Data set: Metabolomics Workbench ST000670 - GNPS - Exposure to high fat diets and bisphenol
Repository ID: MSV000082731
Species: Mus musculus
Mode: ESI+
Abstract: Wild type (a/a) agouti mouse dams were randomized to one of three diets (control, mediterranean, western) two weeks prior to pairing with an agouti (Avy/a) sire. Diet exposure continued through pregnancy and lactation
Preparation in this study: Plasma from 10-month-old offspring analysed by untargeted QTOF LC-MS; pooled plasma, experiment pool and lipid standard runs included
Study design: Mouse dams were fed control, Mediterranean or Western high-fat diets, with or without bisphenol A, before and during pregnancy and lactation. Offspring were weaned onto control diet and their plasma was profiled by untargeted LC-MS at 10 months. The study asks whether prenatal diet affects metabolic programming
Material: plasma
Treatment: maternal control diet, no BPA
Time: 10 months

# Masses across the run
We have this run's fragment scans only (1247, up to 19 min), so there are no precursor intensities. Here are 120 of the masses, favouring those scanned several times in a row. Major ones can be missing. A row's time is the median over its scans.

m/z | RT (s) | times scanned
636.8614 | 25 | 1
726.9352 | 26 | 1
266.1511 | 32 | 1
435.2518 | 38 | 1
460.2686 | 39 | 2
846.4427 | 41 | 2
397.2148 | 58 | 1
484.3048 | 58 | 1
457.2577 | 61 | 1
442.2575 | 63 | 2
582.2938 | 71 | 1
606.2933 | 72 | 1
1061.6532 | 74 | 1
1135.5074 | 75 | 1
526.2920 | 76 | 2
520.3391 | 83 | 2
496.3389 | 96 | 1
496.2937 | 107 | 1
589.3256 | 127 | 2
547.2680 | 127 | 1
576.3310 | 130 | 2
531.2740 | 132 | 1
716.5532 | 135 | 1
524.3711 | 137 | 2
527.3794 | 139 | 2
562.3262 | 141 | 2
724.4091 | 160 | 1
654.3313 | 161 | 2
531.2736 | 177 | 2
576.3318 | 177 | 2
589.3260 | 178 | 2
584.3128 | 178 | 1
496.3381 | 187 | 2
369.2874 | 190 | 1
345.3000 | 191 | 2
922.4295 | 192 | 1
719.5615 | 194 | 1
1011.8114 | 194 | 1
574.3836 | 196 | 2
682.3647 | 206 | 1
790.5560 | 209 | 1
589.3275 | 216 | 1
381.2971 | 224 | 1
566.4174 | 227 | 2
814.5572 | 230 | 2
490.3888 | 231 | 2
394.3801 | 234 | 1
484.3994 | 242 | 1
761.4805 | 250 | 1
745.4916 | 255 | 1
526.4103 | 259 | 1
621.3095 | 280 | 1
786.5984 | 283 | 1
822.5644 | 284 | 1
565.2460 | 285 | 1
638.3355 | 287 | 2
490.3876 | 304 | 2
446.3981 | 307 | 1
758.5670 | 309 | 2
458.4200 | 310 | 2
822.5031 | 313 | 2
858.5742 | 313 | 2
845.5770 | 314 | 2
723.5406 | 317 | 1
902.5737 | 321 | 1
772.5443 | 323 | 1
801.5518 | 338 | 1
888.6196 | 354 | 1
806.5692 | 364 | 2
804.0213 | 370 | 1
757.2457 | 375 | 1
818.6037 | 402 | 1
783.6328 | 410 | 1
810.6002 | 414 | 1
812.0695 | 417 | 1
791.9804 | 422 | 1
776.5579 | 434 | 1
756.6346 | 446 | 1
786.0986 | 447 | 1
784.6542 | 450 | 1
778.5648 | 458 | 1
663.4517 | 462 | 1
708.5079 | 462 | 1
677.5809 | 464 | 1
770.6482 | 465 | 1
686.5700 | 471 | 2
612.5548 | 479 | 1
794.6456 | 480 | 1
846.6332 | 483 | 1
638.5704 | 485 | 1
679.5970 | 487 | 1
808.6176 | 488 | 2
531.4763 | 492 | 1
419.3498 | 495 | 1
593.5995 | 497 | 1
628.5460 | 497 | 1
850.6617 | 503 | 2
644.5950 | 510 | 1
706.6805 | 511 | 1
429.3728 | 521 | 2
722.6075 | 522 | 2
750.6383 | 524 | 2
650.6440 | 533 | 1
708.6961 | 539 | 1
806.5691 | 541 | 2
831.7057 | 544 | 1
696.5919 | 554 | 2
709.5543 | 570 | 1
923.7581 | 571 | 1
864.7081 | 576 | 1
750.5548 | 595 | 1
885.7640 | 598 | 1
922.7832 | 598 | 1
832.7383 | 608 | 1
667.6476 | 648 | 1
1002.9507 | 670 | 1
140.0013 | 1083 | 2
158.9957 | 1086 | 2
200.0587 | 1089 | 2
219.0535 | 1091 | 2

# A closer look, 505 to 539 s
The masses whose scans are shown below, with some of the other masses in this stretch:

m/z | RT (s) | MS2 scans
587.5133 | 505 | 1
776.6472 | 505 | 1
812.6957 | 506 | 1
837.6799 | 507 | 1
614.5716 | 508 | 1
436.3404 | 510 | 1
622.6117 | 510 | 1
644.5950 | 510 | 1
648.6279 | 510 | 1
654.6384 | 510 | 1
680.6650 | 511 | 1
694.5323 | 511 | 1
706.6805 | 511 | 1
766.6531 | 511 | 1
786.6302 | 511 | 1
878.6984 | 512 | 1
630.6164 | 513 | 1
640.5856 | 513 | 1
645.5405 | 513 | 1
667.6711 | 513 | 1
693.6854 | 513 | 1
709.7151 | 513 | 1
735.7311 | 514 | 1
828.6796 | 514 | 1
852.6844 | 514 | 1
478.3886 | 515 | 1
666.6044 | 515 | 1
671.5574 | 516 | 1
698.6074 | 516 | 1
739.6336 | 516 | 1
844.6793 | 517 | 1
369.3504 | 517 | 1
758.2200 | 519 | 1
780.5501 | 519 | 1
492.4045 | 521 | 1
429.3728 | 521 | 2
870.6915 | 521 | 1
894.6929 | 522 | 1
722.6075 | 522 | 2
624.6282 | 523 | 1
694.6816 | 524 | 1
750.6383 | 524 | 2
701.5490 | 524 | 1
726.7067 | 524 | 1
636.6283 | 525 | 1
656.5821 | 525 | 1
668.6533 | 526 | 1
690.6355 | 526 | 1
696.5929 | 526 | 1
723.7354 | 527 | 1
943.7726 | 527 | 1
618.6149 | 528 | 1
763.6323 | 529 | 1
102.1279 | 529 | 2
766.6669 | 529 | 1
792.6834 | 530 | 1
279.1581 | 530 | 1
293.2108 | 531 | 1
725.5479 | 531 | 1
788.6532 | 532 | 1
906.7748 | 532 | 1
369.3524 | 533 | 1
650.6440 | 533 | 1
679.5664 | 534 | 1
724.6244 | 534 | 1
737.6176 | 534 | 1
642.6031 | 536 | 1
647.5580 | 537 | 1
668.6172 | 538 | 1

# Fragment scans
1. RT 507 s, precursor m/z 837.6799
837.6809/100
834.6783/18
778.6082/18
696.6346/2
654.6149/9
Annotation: C47H95N2NaO6P+; most likely C47H95N2O6P as [M+Na]+. No structure assigned. Confidence 0.94.
Peaks:
  696.6346 = C46H82NO3+
  778.6082 = C44H86NNaO6P+
  837.6809 = precursor

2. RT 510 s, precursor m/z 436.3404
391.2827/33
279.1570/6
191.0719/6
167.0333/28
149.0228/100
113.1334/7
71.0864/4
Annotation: C26H46NO4+; most likely C26H42O4 as [M+NH4]+. No structure assigned. Confidence 0.83. Class: Benzene and substituted derivatives. A better scan would help confirm this.
Peaks:
  113.1334 = C8H17+
  149.0228 = C8H5O3+
  167.0333 = C8H7O4+
  191.0719 = C11H11O3+
  391.2827 = C24H39O4+

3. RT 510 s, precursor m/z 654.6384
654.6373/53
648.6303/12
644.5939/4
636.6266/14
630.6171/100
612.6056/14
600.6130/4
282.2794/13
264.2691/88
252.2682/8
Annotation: Tentative composition C41H84NO4+. Confidence 0.77. Class: Sphingolipids.
Peaks:
  252.2682 = C17H34N+
  264.2691 = C18H34N+
  282.2794 = C18H36NO+
  636.6266 = C41H82NO3+
  654.6373 = precursor

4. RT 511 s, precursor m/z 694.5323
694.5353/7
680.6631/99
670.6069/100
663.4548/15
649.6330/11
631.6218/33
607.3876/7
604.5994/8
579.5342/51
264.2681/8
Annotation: Tentative composition C37H77NO8P+. Much of the strong signal is not assigned to this ion.

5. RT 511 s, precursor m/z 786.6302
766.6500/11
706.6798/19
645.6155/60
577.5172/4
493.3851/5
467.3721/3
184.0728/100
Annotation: Tentative composition C45H89NO7P+. A better scan would help confirm this. Confidence 0.63.
Peaks:
  184.0728 = C5H15NO4P+
  645.6155 = C43H81O3+

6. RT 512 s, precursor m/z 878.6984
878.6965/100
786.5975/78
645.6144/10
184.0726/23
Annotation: Tentative composition C52H97NO7P+. A better scan would help confirm this.

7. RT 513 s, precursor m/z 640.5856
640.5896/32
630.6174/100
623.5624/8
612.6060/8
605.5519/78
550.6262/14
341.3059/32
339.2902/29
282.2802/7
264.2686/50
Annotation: The ion is C39H78NO5+. Confidence 1.00. Class: Glycerolipids.
Peaks:
  264.2686 = C18H34N+
  282.2802 = C18H36NO+
  339.2902 = C21H39O3+
  341.3059 = C21H41O3+
  605.5519 = C39H73O4+
  623.5624 = C39H75O5+
  640.5896 = precursor

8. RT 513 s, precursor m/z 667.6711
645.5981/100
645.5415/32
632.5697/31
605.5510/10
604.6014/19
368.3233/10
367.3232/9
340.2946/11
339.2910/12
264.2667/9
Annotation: Tentative composition C42H87N2O3+. Much of the strong signal is not assigned to this ion.

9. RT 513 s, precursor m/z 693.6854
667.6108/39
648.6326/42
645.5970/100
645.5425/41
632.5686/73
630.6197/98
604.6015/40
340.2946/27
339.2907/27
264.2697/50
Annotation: Likely inorganic or metal-containing ion. A better scan would help confirm this. Confidence 0.75.

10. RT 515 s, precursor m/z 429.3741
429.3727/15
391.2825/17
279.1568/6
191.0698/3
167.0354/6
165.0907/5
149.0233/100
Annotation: Tentative composition C29H49O2+. A better scan would help confirm this. Much of the strong signal is not assigned to this ion.

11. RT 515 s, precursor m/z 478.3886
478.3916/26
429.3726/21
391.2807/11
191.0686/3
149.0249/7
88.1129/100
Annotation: Tentative composition C29H52NO4+. A better scan would help confirm this. Confidence 0.79.
Peaks:
  88.1129 = C5H14N+
  478.3916 = precursor

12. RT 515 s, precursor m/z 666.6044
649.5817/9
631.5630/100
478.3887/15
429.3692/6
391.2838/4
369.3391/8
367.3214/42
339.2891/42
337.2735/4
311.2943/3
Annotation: Fragments are those of a diacylglycerol. Mass fits DG 18:1_20:1, C41H76O5, as [M+NH4]+.
Peaks:
  337.2735 = C21H37O3+
  339.2891 = C21H39O3+
  367.3214 = C23H43O3+
  369.3391 = C23H45O3+
  631.5630 = C41H75O4+
  649.5817 = C41H77O5+

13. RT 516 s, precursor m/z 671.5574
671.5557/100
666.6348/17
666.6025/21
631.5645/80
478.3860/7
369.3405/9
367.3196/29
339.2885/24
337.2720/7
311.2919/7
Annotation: Comes out with scan 12, and the two masses fit one molecule, C41H76O5, as [M+NH4]+ there and [M+Na]+ here. So this ion is probably C41H76NaO5+.

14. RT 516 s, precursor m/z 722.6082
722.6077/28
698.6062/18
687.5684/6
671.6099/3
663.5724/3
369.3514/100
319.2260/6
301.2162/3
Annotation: [M+NH4]+ of CE 20:4;O2, C47H76O4. Confidence 0.91.
Peaks:
  319.2260 = C20H31O3+
  369.3514 = C27H45+
  687.5684 = C47H75O3+
  722.6077 = precursor

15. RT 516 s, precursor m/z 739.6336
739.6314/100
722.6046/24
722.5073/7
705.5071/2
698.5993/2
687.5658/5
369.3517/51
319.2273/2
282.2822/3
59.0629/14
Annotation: Tentative composition C47H83N2O4+. This ion alone may not settle the call. Confidence 0.87.
Peaks:
  319.2273 = C20H31O3+
  369.3517 = C27H45+
  722.6046 = C47H80NO4+
  739.6314 = precursor

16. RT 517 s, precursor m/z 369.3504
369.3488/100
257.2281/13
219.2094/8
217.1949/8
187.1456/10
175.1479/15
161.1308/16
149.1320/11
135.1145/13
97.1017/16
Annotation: Tentative composition C27H45+. Possibly formed in the source. Confidence 0.82.
Peaks:
  97.1017 = C7H13+
  149.1320 = C11H17+
  175.1479 = C13H19+
  217.1949 = C16H25+
  219.2094 = C16H27+
  257.2281 = C19H29+
  369.3488 = precursor

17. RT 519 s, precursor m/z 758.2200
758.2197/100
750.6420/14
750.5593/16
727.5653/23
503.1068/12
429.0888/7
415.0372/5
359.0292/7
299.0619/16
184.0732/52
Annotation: Likely siloxane background ion. A better scan would help confirm this. Confidence 0.93.

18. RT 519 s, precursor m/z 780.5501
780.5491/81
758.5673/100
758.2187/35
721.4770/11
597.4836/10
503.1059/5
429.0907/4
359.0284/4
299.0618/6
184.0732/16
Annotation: The ion is C42H80NNaO8P+. This ion alone may not settle the call. Much of the strong signal is not assigned to this ion.

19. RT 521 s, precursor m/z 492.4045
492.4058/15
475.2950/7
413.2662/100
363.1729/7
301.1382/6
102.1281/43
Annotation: Tentative composition C30H54NO4+. A better scan would help confirm this. Much of the strong signal is not assigned to this ion.

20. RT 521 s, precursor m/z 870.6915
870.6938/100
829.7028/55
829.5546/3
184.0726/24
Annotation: Tentative composition C50H97NO8P+.

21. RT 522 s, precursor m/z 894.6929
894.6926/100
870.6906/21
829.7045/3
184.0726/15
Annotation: Tentative composition C52H97NO8P+.

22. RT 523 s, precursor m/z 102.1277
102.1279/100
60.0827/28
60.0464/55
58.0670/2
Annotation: Tentative composition C6H16N+.

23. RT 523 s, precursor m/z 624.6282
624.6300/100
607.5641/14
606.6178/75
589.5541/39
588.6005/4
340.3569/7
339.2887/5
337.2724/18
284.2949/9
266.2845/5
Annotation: A weak lead: Cer 40:0;O2, C40H81NO3, [M+H]+. Confidence 0.62.
Peaks:
  266.2845 = C18H36N+
  284.2949 = C18H38NO+
  339.2887 = C21H39O3+
  340.3569 = C22H46NO+
  606.6178 = C40H80NO2+
  624.6300 = precursor

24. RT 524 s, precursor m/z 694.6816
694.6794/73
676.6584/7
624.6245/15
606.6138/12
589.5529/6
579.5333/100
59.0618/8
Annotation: Likely inorganic or metal-containing ion. Confidence 0.80.

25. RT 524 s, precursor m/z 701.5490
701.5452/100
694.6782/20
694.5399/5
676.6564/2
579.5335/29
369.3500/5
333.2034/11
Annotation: Tentative composition C45H74NaO4+. This ion alone may not settle the call.

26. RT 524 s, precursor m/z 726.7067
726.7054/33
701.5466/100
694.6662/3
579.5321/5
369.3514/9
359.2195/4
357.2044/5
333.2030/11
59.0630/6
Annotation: Tentative composition C49H92NO2+. A better scan would help confirm this.

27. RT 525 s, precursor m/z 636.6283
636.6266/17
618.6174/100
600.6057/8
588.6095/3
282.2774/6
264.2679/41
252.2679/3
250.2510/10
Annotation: Fragments are those of a ceramide. Mass fits Cer 18:1;O2/23:0, C41H81NO3, as [M+H]+.
Peaks:
  264.2679 = C18H34N+
  282.2774 = C18H36NO+
  600.6057 = C41H78NO+
  618.6174 = C41H80NO2+
  636.6266 = precursor

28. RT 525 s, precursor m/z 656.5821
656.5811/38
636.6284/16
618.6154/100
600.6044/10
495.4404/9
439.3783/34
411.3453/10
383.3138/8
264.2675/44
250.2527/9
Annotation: The ion is C39H78NO6+. Much of the strong signal is not assigned to this ion.

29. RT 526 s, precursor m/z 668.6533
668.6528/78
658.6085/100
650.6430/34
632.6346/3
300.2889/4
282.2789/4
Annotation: The ion is C42H86NO4+.

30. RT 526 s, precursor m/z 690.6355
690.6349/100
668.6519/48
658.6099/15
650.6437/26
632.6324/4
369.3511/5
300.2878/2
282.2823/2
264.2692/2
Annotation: The ion is C42H85NNaO4+. This ion alone may not settle the call.

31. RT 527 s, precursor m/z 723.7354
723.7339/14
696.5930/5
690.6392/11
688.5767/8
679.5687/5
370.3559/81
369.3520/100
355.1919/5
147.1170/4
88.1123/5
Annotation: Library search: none. Candidate ion formulas, none certain: C46H95N2O3+ 0.33. By mass alone: 88.1123 C5H14N+.

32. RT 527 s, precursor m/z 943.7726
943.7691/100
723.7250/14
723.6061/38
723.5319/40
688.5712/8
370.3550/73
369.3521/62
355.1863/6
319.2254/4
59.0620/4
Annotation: Tentative composition C60H104NaO6+. Confidence 0.55.
Peaks:
  355.1863 = C20H28NaO4+
  723.6061 = C49H80NaO2+
  723.7250 = C47H95O4+
  943.7691 = precursor

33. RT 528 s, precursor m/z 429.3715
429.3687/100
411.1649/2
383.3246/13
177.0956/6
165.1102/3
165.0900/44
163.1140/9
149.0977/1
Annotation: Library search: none. Candidate ion formulas, none certain: C29H49O2+ 0.28.

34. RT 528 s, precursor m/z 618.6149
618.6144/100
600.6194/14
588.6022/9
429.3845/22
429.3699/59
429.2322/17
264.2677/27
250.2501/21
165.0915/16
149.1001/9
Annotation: Appears at about the same time as scan 27, and the two masses fit one molecule, C41H81NO3, as [M+H]+ there and [M+H-H2O]+ here. That would make the ion C41H80NO2+.

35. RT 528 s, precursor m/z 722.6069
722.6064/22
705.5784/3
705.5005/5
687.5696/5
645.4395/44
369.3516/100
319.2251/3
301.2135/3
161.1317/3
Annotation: Probably CE 20:4;O2, C47H76O4, as [M+NH4]+. Confidence 0.89.
Peaks:
  369.3516 = C27H45+
  687.5696 = C47H75O3+
  722.6064 = precursor

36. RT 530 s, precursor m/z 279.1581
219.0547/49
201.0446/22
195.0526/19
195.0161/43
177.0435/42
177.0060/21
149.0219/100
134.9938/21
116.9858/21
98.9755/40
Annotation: The ion is C16H23O4+. Much of the strong signal is not assigned to this ion.

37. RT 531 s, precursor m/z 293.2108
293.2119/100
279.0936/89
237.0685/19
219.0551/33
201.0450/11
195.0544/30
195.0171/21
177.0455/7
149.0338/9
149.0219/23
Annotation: Tentative composition C18H29O3+. Possibly formed in the source. Much of the strong signal is not assigned to this ion.

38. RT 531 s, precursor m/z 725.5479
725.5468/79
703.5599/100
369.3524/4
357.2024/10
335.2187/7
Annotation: Tentative composition C47H74NaO4+. A better scan would help confirm this.

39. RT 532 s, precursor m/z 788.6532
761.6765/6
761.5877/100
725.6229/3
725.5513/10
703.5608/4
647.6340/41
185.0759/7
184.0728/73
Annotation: The ion is C45H91NO7P+. Confidence 0.96. Class: Glycerophospholipids.
Peaks:
  184.0728 = C5H15NO4P+
  647.6340 = C43H83O3+
  703.5608 = C40H80O7P+

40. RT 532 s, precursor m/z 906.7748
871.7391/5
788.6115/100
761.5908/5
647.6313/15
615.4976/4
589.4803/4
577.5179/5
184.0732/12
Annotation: The ion is C55H104NO8+. A better scan would help confirm this. Much of the strong signal is not assigned to this ion.

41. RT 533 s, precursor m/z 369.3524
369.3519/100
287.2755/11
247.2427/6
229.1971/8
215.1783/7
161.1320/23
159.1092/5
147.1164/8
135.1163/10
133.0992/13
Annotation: The ion is C27H45+. Possibly formed in the source. Confidence 0.98.
Peaks:
  135.1163 = C10H15+
  147.1164 = C11H15+
  161.1320 = C12H17+
  215.1783 = C16H23+
  247.2427 = C18H31+
  287.2755 = C21H35+
  369.3519 = precursor

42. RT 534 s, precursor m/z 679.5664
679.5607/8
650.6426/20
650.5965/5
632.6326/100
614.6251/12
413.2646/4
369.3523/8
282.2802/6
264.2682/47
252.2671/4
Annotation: The ion is C45H75O4+. A better scan would help confirm this. Much of the strong signal is not assigned to this ion.

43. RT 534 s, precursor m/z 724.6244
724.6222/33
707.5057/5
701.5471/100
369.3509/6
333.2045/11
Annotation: C47H82NO4+; most likely C47H78O4 as [M+NH4]+. No structure assigned. Much of the strong signal is not assigned to this ion.

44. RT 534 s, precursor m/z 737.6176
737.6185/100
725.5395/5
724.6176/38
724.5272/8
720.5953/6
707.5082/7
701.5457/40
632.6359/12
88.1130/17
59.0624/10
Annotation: Tentative composition C47H81N2O4+. This ion alone may not settle the call.

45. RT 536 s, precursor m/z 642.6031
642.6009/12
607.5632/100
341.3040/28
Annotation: Level 3: DG 18:0_18:0 | C39H76O5 | [M+NH4]+.
Peaks:
  341.3040 = C21H41O3+
  607.5632 = C39H75O4+
  642.6009 = precursor

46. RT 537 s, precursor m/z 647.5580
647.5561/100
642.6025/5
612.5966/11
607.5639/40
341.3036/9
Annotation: Elutes with scan 45, and together they fit one molecule, C39H76O5, as [M+NH4]+ there and [M+Na]+ here. So this ion is probably C39H76NaO5+.
Peaks:
  341.3036 = C21H41O3+
  647.5561 = precursor

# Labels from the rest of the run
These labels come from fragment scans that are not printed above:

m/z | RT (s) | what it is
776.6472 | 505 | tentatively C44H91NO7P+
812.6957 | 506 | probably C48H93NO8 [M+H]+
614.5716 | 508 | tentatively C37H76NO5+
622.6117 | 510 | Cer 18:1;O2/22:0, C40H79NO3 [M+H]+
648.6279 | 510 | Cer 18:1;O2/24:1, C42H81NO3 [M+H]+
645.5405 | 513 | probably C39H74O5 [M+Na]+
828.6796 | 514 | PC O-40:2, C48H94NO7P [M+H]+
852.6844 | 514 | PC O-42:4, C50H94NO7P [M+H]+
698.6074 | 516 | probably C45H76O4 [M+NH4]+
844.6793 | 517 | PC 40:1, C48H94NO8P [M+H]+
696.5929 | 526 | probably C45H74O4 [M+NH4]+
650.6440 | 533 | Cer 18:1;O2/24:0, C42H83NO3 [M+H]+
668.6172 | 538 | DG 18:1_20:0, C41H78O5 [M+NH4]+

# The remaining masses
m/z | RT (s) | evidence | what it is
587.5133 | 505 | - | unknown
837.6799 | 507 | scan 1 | probably C47H95N2O6P [M+Na]+
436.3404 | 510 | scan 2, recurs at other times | probably C26H42O4 [M+NH4]+ (perhaps background, or a peak's tail)
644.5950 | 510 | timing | probably [M+Na]+ of the molecule that gives 622.6117 (Cer 18:1;O2/22:0)
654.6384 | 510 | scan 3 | tentatively C41H84NO4+
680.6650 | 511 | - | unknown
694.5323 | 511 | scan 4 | tentatively C37H77NO8P+ (the spectrum may be mixed)
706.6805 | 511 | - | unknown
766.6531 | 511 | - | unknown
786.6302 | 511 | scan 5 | tentatively C45H89NO7P+
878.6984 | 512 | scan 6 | tentatively C52H97NO7P+
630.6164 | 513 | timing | probably [M+H-H2O]+ of the molecule that gives 648.6279 (Cer 18:1;O2/24:1)
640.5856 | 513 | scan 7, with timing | probably [M+NH4]+ of the molecule that gives 645.5405 (C39H74O5)
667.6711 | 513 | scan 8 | tentatively C42H87N2O3+ (the spectrum may be mixed)
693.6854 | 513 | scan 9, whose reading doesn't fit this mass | unknown
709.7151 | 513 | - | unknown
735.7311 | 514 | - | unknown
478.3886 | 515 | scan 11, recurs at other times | tentatively C29H52NO4+ (perhaps background, or a peak's tail)
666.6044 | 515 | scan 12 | DG 18:1_20:1, C41H76O5 [M+NH4]+
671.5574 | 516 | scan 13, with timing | probably [M+Na]+ of the molecule that gives 666.6044 (DG 18:1_20:1)
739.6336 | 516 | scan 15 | tentatively C47H83N2O4+
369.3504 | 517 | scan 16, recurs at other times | tentatively C27H45+ (perhaps background, or a peak's tail)
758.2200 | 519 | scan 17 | probably a siloxane background ion
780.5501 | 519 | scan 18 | probably C42H80NNaO8P+ (the spectrum may be mixed)
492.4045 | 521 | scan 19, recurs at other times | tentatively C30H54NO4+ (the spectrum may be mixed) (perhaps background, or a peak's tail)
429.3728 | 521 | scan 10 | tentatively C29H49O2+ (the spectrum may be mixed)
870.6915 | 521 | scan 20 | tentatively C50H97NO8P+
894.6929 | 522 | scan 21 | tentatively C52H97NO8P+
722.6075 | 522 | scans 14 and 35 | CE 20:4;O2, C47H76O4 [M+NH4]+
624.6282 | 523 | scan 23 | tentatively Cer 40:0;O2, C40H81NO3 [M+H]+
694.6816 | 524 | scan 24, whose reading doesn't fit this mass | unknown
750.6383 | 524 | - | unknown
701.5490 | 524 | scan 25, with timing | probably [M+Na]+ of the molecule that gives 696.5929 (C45H74O4)
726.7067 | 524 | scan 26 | tentatively C49H92NO2+
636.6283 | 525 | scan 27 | Cer 18:1;O2/23:0, C41H81NO3 [M+H]+
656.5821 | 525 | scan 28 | probably C39H78NO6+ (the spectrum may be mixed)
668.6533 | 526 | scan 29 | probably C42H86NO4+
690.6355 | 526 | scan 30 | probably C42H85NNaO4+
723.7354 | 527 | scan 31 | unknown
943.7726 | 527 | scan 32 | tentatively C60H104NaO6+
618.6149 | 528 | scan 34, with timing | probably [M+H-H2O]+ of the molecule that gives 636.6283 (Cer 18:1;O2/23:0)
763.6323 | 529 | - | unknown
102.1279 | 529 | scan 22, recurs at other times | tentatively C6H16N+ (perhaps background, or a peak's tail)
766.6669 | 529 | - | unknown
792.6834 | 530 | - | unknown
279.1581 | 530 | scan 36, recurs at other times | probably C16H23O4+ (the spectrum may be mixed) (perhaps background, or a peak's tail)
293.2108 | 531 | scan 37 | tentatively C18H29O3+ (the spectrum may be mixed)
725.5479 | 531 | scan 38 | tentatively C47H74NaO4+
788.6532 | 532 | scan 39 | C45H91NO7P+
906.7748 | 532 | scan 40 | probably C55H104NO8+ (the spectrum may be mixed)
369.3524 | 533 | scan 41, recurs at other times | C27H45+ (perhaps background, or a peak's tail)
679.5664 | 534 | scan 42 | probably C45H75O4+ (the spectrum may be mixed)
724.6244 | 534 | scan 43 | probably C47H78O4 [M+NH4]+ (the spectrum may be mixed)
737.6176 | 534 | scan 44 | tentatively C47H81N2O4+
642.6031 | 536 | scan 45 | DG 18:0_18:0, C39H76O5 [M+NH4]+
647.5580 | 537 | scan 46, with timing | probably [M+Na]+ of the molecule that gives 642.6031 (DG 18:0_18:0)

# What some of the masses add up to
- At 510 s, 2 masses probably come from one molecule, Cer 18:1;O2/22:0 (C40H79NO3): 622.6117 [M+H]+ and 644.5950 [M+Na]+.
- At 510 s, 2 masses probably come from one molecule, Cer 18:1;O2/24:1 (C42H81NO3): 648.6279 [M+H]+ and 630.6164 [M+H-H2O]+.
- At 513 s, 2 masses probably come from one molecule, C39H74O5: 645.5405 [M+Na]+ and 640.5856 [M+NH4]+.
- At 515 s, 2 masses probably come from one molecule, DG 18:1_20:1 (C41H76O5): 666.6044 [M+NH4]+ and 671.5574 [M+Na]+.
- At 525 s, 2 masses probably come from one molecule, Cer 18:1;O2/23:0 (C41H81NO3): 636.6283 [M+H]+ and 618.6149 [M+H-H2O]+.
- At 526 s, 2 masses probably come from one molecule, C45H74O4: 696.5929 [M+NH4]+ and 701.5490 [M+Na]+.
- At 536 s, 2 masses probably come from one molecule, DG 18:0_18:0 (C39H76O5): 642.6031 [M+NH4]+ and 647.5580 [M+Na]+.